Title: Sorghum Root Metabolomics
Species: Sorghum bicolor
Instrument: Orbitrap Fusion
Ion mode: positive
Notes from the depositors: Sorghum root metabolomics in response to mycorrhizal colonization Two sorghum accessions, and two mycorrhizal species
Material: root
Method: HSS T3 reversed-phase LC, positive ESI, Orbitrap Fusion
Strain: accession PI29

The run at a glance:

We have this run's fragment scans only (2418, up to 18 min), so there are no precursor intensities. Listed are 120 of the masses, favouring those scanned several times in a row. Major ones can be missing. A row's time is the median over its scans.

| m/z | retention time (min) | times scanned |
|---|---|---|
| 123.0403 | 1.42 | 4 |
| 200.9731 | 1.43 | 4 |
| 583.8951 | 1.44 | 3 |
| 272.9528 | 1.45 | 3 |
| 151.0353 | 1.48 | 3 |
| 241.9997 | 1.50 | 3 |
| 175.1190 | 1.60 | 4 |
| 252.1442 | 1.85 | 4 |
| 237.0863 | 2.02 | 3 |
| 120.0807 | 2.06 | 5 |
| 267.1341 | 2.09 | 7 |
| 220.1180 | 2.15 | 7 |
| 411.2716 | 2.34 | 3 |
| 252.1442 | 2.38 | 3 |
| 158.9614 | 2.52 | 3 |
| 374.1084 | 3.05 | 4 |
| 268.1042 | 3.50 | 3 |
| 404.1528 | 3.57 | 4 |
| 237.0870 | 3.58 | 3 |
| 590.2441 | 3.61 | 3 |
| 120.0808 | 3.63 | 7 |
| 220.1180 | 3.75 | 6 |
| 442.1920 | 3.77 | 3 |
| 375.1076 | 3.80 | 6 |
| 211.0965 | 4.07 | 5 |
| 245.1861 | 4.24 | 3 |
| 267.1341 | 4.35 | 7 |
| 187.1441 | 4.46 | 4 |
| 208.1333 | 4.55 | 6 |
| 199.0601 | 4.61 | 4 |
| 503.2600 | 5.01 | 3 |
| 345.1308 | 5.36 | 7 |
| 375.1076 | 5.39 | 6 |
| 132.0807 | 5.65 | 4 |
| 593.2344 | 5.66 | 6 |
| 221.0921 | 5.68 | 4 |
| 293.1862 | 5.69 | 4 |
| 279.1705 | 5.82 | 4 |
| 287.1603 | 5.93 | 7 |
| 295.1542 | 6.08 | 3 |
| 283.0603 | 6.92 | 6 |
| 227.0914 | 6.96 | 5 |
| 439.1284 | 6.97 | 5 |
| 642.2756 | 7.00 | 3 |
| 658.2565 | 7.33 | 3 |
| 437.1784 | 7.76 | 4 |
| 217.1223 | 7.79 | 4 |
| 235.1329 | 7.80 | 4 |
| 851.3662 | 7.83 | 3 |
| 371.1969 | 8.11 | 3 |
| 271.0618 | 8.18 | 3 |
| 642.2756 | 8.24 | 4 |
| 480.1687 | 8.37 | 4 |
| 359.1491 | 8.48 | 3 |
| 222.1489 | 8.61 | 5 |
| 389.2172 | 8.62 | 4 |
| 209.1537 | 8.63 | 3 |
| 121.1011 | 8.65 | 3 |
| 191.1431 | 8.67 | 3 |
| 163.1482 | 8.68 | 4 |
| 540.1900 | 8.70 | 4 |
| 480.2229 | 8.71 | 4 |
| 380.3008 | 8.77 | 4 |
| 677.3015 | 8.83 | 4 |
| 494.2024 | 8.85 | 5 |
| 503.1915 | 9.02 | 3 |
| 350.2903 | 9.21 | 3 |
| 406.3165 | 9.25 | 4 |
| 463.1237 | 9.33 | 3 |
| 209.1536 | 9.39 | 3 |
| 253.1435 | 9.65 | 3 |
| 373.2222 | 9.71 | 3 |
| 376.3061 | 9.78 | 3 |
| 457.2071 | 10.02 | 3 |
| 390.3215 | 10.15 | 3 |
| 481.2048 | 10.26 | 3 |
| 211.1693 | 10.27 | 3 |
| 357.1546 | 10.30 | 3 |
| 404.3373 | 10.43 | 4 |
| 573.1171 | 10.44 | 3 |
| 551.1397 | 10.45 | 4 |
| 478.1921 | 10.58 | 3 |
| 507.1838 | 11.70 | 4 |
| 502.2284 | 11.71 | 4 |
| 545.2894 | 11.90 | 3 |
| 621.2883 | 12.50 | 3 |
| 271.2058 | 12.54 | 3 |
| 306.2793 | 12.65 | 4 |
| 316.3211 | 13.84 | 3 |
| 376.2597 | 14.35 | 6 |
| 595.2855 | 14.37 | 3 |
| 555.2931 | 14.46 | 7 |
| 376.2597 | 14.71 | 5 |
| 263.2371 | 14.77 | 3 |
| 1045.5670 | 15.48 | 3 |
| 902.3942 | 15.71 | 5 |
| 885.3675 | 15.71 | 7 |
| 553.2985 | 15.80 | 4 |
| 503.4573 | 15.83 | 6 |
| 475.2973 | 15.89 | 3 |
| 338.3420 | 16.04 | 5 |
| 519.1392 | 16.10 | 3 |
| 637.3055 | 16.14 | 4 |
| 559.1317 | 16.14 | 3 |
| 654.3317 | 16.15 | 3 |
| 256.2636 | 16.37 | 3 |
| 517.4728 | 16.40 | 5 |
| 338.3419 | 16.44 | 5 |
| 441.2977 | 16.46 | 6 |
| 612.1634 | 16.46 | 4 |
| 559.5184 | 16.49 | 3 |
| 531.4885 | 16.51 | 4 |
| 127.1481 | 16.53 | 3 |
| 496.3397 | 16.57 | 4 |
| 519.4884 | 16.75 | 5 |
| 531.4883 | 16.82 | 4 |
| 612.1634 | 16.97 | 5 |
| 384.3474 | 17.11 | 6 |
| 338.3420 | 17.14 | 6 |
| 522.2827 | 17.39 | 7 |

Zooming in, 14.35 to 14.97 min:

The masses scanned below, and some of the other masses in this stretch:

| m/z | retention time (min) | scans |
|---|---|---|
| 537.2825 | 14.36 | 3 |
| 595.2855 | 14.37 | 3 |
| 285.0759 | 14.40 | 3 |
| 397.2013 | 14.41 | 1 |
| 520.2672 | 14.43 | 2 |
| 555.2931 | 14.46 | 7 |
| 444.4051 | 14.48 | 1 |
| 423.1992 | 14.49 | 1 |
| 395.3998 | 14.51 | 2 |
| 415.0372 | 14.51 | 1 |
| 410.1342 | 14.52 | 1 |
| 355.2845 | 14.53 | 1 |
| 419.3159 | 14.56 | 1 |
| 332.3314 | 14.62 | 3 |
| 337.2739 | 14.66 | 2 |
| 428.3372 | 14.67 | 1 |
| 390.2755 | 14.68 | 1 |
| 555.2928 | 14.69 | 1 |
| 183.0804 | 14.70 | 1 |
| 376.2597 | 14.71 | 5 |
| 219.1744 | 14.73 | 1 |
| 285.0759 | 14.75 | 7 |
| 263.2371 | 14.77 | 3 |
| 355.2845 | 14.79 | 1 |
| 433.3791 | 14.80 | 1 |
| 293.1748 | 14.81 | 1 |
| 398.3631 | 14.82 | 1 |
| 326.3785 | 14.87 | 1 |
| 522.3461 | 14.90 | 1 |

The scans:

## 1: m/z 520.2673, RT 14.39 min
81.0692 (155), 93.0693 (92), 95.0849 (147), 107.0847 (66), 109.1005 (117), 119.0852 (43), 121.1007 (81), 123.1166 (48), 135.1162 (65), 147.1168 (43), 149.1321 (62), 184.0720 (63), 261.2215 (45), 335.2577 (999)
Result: Composition C24H43NO9P+; not identified further. (p = 0.99).
Annotated peaks: 81.0692 C6H9+; 93.0693 C7H9+; 95.0849 C7H11+; 107.0847 C8H11+; 109.1005 C8H13+; 119.0852 C9H11+; 121.1007 C9H13+; 123.1166 C9H15+; 135.1162 C10H15+; 147.1168 C11H15+; 149.1321 C11H17+; 184.0720 C5H15NO4P+; 335.2577 C21H35O3+

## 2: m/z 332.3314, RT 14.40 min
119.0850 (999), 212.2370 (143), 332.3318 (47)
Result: Composition C23H42N+; not identified further. (p = 1.00).
Annotated peaks: 119.0850 C9H11+; 212.2370 C14H30N+; 332.3318 precursor

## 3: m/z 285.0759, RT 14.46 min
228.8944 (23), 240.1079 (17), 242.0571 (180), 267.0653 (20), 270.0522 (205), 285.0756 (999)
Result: Tentatively Acacetin, COc1ccc(-c2cc(=O)c3c(O)cc(O)cc3o2)cc1 or a related isomer (C16H12O5, [M+H]+). (p = 0.54).
Chance of each structure for C16H12O5 [M+H]+: Acacetin, COc1ccc(-c2cc(=O)c3c(O)cc(O)cc3o2)cc1, p=0.21; Genkwanin, COc1cc(O)c2c(=O)cc(-c3ccc(O)cc3)oc2c1, p=0.08; none of these, p=0.71
Annotated peaks: 242.0571 C14H10O4+•; 270.0522 C15H10O5+•; 285.0756 precursor

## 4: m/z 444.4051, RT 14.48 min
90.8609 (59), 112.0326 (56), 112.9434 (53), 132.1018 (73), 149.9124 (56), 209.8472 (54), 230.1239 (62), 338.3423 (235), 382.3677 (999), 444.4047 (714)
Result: Composition C26H54NO4+; not identified further. A better scan would help confirm this.

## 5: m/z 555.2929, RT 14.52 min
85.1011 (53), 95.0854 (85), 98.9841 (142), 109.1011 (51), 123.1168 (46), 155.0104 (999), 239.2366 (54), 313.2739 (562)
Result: Likely the lipid LPI 16:0 (C25H49O12P, [M+H-H2O]+). (p = 0.82).
Annotated peaks: 85.1011 C6H13+; 95.0854 C7H11+; 98.9841 H4O4P+; 109.1011 C8H13+; 123.1168 C9H15+; 155.0104 C3H8O5P+; 239.2366 C16H31O+

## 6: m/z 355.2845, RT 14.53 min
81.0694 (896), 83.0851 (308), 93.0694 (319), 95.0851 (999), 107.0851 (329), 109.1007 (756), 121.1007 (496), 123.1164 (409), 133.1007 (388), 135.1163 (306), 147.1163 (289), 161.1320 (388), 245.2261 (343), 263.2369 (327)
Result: Likely formula C21H38O4 ([M+H]+, ion C21H39O4+). (p = 0.94).
Annotated peaks: 81.0694 C6H9+; 83.0851 C6H11+; 93.0694 C7H9+; 95.0851 C7H11+; 107.0851 C8H11+; 109.1007 C8H13+; 121.1007 C9H13+; 123.1164 C9H15+; 133.1007 C10H13+; 135.1163 C10H15+; 147.1163 C11H15+; 161.1320 C12H17+; 245.2261 C18H29+; 263.2369 C18H31O+ (C3H8O3 lost)

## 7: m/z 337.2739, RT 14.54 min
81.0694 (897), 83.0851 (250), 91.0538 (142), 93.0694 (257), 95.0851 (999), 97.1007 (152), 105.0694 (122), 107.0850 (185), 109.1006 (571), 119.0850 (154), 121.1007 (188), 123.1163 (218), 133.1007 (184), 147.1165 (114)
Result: Composition C21H37O3+; not identified further. (p = 1.00).
Annotated peaks: 81.0694 C6H9+; 83.0851 C6H11+; 91.0538 C7H7+; 93.0694 C7H9+; 95.0851 C7H11+; 97.1007 C7H13+; 105.0694 C8H9+; 107.0850 C8H11+; 109.1006 C8H13+; 119.0850 C9H11+; 121.1007 C9H13+; 123.1163 C9H15+; 133.1007 C10H13+; 147.1165 C11H15+

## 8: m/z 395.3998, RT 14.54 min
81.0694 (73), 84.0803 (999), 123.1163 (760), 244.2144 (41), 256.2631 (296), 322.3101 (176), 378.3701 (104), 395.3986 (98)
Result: Likely N-(2,2,6,6-tetramethylpiperidin-4-yl)hexadecanamide, CCCCCCCCCCCCCCCC(=O)NC1CC(C)(C)NC(C)(C)C1 or a close isomer (C25H50N2O, [M+H]+). (p = 0.70).
Annotated peaks: 81.0694 C6H9+; 84.0803 C5H10N+; 123.1163 C9H15+; 256.2631 C16H34NO+; 322.3101 C21H40NO+ (C4H11N lost); 395.3986 precursor

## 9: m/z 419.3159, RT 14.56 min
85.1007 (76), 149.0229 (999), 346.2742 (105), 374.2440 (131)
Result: Likely formula C26H42O4 ([M+H]+, ion C26H43O4+). (p = 0.99).
Annotated peaks: 85.1007 C6H13+; 149.0229 C8H5O3+

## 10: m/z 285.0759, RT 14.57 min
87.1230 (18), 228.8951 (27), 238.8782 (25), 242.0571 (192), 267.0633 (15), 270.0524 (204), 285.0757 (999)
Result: Composition C16H13O5+; not identified further.

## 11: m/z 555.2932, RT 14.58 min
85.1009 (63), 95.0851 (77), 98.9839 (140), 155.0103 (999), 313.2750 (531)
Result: Likely the lipid LPI 16:0 (C25H49O12P, [M+H-H2O]+). (p = 0.82).
Annotated peaks: 85.1009 C6H13+; 95.0851 C7H11+; 98.9839 H4O4P+; 155.0103 C3H8O5P+

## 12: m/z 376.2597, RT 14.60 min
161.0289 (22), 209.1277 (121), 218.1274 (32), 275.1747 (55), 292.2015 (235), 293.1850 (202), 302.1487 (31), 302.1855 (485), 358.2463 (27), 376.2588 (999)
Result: [M+H]+ of C21H33N3O3, probably CC(C)(C)C(=O)Nc1cc(NC(=O)C(C)(C)C)cc(NC(=O)C(C)(C)C)c1. (p = 0.75).
Chance of each structure for C21H33N3O3 [M+H]+: CC(C)(C)C(=O)Nc1cc(NC(=O)C(C)(C)C)cc(NC(=O)C(C)(C)C)c1, p=0.75; none of these, p=0.25
Annotated peaks: 209.1277 C11H17N2O2+; 218.1274 C12H16N3O+; 275.1747 C16H23N2O2+; 292.2015 C16H26N3O2+ (C5H8O lost); 293.1850 C16H25N2O3+ (C5H9N lost); 302.1855 C17H24N3O2+ (C4H10O lost); 376.2588 precursor

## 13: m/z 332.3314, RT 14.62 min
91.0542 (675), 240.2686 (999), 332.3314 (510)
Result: Benzyl-dimethyl-tetradecylammonium, CCCCCCCCCCCCCC[N+](C)(C)Cc1ccccc1 or a close isomer (C23H42N, [M]+). (p = 0.98).
Annotated peaks: 91.0542 C7H7+; 240.2686 C16H34N+ (C7H8 lost); 332.3314 precursor

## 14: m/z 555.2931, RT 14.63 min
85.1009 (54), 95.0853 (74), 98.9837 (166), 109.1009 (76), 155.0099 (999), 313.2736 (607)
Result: Likely the lipid LPI 16:0 (C25H49O12P, [M+H-H2O]+). (p = 0.80).
Annotated peaks: 85.1009 C6H13+; 95.0853 C7H11+; 98.9837 H4O4P+; 109.1009 C8H13+; 155.0099 C3H8O5P+

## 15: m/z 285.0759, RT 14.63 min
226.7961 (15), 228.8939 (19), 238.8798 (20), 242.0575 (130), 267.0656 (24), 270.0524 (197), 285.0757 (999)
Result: Composition C16H13O5+; not identified further.

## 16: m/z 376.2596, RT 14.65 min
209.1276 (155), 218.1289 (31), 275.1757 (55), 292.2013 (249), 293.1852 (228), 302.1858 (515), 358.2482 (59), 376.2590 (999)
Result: [M+H]+ of C21H33N3O3, probably CC(C)(C)C(=O)Nc1cc(NC(=O)C(C)(C)C)cc(NC(=O)C(C)(C)C)c1. (p = 0.76).
Chance of each structure for C21H33N3O3 [M+H]+: CC(C)(C)C(=O)Nc1cc(NC(=O)C(C)(C)C)cc(NC(=O)C(C)(C)C)c1, p=0.76; none of these, p=0.24
Annotated peaks: 209.1276 C11H17N2O2+; 218.1289 C12H16N3O+; 292.2013 C16H26N3O2+ (C5H8O lost); 293.1852 C16H25N2O3+ (C5H9N lost); 302.1858 C17H24N3O2+ (C4H10O lost); 358.2482 C21H32N3O2+ (H2O lost); 376.2590 precursor

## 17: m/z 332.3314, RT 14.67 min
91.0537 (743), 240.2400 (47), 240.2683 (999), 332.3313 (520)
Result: Benzyl-dimethyl-tetradecylammonium, CCCCCCCCCCCCCC[N+](C)(C)Cc1ccccc1 or a close isomer (C23H42N, [M]+). (p = 0.97).
Annotated peaks: 91.0537 C7H7+; 240.2683 C16H34N+ (C7H8 lost); 332.3313 precursor

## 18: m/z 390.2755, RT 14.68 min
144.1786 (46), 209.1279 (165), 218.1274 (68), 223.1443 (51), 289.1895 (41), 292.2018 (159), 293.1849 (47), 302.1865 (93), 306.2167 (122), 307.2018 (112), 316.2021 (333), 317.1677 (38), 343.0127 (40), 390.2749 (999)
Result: Likely formula C22H35N3O3 ([M+H]+, ion C22H36N3O3+). (p = 0.98).
Chance of each structure for C22H35N3O3 [M+H]+: CCC(C)(C)C(=O)Nc1cc(NC(=O)C(C)(C)C)cc(NC(=O)C(C)(C)C)c1, p=0.14; CC(C)(C)CC(=O)Nc1cc(NC(=O)C(C)(C)C)cc(NC(=O)C(C)(C)C)c1, p=0.09; none of these, p=0.77
Annotated peaks: 209.1279 C11H17N2O2+; 218.1274 C12H16N3O+; 289.1895 C17H25N2O2+; 292.2018 C16H26N3O2+ (C6H10O lost); 293.1849 C16H25N2O3+ (C6H11N lost); 302.1865 C19H26O3+•; 306.2167 C17H28N3O2+ (C5H8O lost); 316.2021 C20H28O3+•; 390.2749 precursor

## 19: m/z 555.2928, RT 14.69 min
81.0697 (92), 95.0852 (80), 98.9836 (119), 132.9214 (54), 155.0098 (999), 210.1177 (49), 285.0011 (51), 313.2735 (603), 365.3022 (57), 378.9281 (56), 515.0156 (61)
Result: Likely the lipid LPI 16:0 (C25H49O12P, [M+H-H2O]+). (p = 0.79).
Annotated peaks: 81.0697 C6H9+; 95.0852 C7H11+; 98.9836 H4O4P+; 155.0098 C3H8O5P+; 313.2735 C19H37O3+

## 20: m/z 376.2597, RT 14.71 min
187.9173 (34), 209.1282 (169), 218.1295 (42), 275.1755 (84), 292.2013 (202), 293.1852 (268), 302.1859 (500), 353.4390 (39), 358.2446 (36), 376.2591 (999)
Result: [M+H]+ of C21H33N3O3, probably CC(C)(C)C(=O)Nc1cc(NC(=O)C(C)(C)C)cc(NC(=O)C(C)(C)C)c1. (p = 0.75).
Chance of each structure for C21H33N3O3 [M+H]+: CC(C)(C)C(=O)Nc1cc(NC(=O)C(C)(C)C)cc(NC(=O)C(C)(C)C)c1, p=0.75; none of these, p=0.25
Annotated peaks: 209.1282 C11H17N2O2+; 292.2013 C16H26N3O2+ (C5H8O lost); 293.1852 C16H25N2O3+ (C5H9N lost); 302.1859 C17H24N3O2+ (C4H10O lost); 376.2591 precursor

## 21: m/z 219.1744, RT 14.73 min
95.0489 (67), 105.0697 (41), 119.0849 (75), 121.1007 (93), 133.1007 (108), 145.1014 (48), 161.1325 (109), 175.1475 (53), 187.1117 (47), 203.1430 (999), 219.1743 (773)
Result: Tentatively 3,5-Di-tert-butyl-4-hydroxybenzyl alcohol, CC(C)(C)c1cc(CO)cc(C(C)(C)C)c1O (C15H24O2, [M+H-H2O]+). (p = 0.65).
Chance of each structure for C15H24O2 [M+H-H2O]+: 3,5-Di-tert-butyl-4-hydroxybenzyl alcohol, CC(C)(C)c1cc(CO)cc(C(C)(C)C)c1O, p=0.65; 2,6-di-tert-butyl-4-methoxyphenol, COc1cc(C(C)(C)C)c(O)c(C(C)(C)C)c1, p=0.03; none of these, p=0.32
Annotated peaks: 95.0489 C6H7O+; 105.0697 C8H9+; 119.0849 C9H11+; 121.1007 C9H13+ (C6H10O lost); 133.1007 C10H13+ (C5H10O lost); 145.1014 C11H13+ (C4H10O lost); 161.1325 C12H17+ (C3H6O lost); 175.1475 C13H19+ (C2H4O lost); 203.1430 C14H19O+ (CH4 lost); 219.1743 precursor

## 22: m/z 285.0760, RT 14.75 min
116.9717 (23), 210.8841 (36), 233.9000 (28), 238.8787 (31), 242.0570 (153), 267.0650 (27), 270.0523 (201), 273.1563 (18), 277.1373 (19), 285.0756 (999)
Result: Tentatively Acacetin, COc1ccc(-c2cc(=O)c3c(O)cc(O)cc3o2)cc1 or a related isomer (C16H12O5, [M+H]+). (p = 0.53).
Chance of each structure for C16H12O5 [M+H]+: Acacetin, COc1ccc(-c2cc(=O)c3c(O)cc(O)cc3o2)cc1, p=0.21; Genkwanin, COc1cc(O)c2c(=O)cc(-c3ccc(O)cc3)oc2c1, p=0.08; none of these, p=0.71
Annotated peaks: 242.0570 C14H10O4+•; 267.0650 C16H11O4+ (H2O lost); 270.0523 C15H10O5+•; 285.0756 precursor

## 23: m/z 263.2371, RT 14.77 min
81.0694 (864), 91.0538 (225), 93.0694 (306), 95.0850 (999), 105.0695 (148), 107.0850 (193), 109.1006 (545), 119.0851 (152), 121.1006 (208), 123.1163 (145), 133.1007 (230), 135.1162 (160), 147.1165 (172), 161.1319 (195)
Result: Composition C18H31O+; not identified further. (p = 1.00).
Annotated peaks: 81.0694 C6H9+; 91.0538 C7H7+; 93.0694 C7H9+; 95.0850 C7H11+; 105.0695 C8H9+; 107.0850 C8H11+; 109.1006 C8H13+; 119.0851 C9H11+; 121.1006 C9H13+; 123.1163 C9H15+; 133.1007 C10H13+; 135.1162 C10H15+; 147.1165 C11H15+; 161.1319 C12H17+

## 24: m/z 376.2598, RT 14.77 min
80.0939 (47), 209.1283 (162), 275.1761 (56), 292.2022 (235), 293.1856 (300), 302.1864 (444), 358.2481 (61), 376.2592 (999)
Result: [M+H]+ of C21H33N3O3, probably CC(C)(C)C(=O)Nc1cc(NC(=O)C(C)(C)C)cc(NC(=O)C(C)(C)C)c1. (p = 0.75).
Chance of each structure for C21H33N3O3 [M+H]+: CC(C)(C)C(=O)Nc1cc(NC(=O)C(C)(C)C)cc(NC(=O)C(C)(C)C)c1, p=0.75; none of these, p=0.25
Annotated peaks: 209.1283 C11H17N2O2+; 292.2022 C18H28O3+•; 293.1856 C16H25N2O3+ (C5H9N lost); 302.1864 C19H26O3+•; 358.2481 C21H32N3O2+ (H2O lost); 376.2592 precursor

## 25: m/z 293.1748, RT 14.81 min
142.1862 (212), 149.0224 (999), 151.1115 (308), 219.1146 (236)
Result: Likely formula C17H24O4 ([M+H]+, ion C17H25O4+). (p = 0.83). Likely class: Benzene and substituted derivatives.
Annotated peaks: 149.0224 C8H5O3+; 151.1115 C10H15O+

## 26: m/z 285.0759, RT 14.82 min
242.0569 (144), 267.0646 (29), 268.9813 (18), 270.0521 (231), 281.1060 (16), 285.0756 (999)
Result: Tentatively Acacetin, COc1ccc(-c2cc(=O)c3c(O)cc(O)cc3o2)cc1 or a related isomer (C16H12O5, [M+H]+). (p = 0.53).
Chance of each structure for C16H12O5 [M+H]+: Acacetin, COc1ccc(-c2cc(=O)c3c(O)cc(O)cc3o2)cc1, p=0.21; Genkwanin, COc1cc(O)c2c(=O)cc(-c3ccc(O)cc3)oc2c1, p=0.08; none of these, p=0.71
Annotated peaks: 242.0569 C14H10O4+•; 267.0646 C16H11O4+ (H2O lost); 270.0521 C15H10O5+•; 285.0756 precursor

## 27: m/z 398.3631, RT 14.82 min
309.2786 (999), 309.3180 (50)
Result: Composition C24H48NO3+; not identified further. (p = 0.99).
Annotated peaks: 309.2786 C20H37O2+ (C4H11NO lost)

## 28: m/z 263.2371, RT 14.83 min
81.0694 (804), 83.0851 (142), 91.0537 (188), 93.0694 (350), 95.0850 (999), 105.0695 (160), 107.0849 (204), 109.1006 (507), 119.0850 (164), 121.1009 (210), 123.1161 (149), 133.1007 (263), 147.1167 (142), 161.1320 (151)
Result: Composition C18H31O+; not identified further. (p = 1.00).
Annotated peaks: 81.0694 C6H9+; 83.0851 C6H11+; 91.0537 C7H7+; 93.0694 C7H9+; 95.0850 C7H11+; 105.0695 C8H9+; 107.0849 C8H11+; 109.1006 C8H13+; 119.0850 C9H11+; 121.1009 C9H13+; 123.1161 C9H15+; 133.1007 C10H13+; 147.1167 C11H15+; 161.1320 C12H17+

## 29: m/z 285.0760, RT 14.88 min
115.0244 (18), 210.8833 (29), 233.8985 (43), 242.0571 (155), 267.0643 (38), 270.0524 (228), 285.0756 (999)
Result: Composition C16H13O5+; not identified further.

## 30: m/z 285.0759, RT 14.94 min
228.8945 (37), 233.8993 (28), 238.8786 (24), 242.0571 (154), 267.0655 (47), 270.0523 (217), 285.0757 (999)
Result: Composition C16H13O5+; not identified further.

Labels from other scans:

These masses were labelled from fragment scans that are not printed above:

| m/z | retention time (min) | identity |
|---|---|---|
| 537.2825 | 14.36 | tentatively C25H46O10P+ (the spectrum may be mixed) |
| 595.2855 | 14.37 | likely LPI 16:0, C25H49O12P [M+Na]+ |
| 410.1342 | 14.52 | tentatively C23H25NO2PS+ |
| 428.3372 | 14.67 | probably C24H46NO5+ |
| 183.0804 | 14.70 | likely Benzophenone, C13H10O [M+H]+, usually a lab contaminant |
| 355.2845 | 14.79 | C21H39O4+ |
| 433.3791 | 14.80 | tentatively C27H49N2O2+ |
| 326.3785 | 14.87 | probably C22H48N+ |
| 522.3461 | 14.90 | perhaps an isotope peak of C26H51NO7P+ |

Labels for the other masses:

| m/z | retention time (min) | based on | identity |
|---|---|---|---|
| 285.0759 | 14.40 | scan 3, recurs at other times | tentatively Acacetin or an isomer, C16H12O5 [M+H]+ (perhaps background, or a peak's tail) |
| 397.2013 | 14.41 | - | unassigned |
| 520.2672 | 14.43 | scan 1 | C24H43NO9P+ |
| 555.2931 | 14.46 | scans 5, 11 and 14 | likely LPI 16:0, C25H49O12P [M+H-H2O]+ |
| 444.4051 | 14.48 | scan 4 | probably C26H54NO4+ |
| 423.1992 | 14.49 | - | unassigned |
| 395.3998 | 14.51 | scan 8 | likely N-(2,2,6,6-tetramethylpiperidin-4-yl)hexadecanamide or an isomer, C25H50N2O [M+H]+, usually a lab contaminant |
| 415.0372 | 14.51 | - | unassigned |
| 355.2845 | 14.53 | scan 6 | probably C21H38O4 [M+H]+ |
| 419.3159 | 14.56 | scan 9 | probably C26H42O4 [M+H]+ |
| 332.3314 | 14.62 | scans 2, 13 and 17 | Benzyl-dimethyl-tetradecylammonium or an isomer, C23H42N [M]+, usually a lab contaminant |
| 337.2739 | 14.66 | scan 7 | C21H37O3+ |
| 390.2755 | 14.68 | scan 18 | probably C22H35N3O3 [M+H]+ |
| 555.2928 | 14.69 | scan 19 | likely LPI 16:0, C25H49O12P [M+H-H2O]+ |
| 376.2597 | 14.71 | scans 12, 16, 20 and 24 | likely CC(C)(C)C(=O)Nc1cc(NC(=O)C(C)(C)C)cc(NC(=O)C(C)(C)C)c1, C21H33N3O3 [M+H]+, usually a lab contaminant |
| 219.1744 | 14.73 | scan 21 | tentatively 3,5-Di-tert-butyl-4-hydroxybenzyl alcohol, C15H24O2 [M+H-H2O]+, usually a lab contaminant |
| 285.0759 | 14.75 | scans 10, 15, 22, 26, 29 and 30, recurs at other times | tentatively Acacetin or an isomer, C16H12O5 [M+H]+ (perhaps background, or a peak's tail) |
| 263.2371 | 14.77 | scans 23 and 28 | C18H31O+ |
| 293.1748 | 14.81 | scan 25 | probably C17H24O4 [M+H]+ |
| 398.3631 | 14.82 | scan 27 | C24H48NO3+ |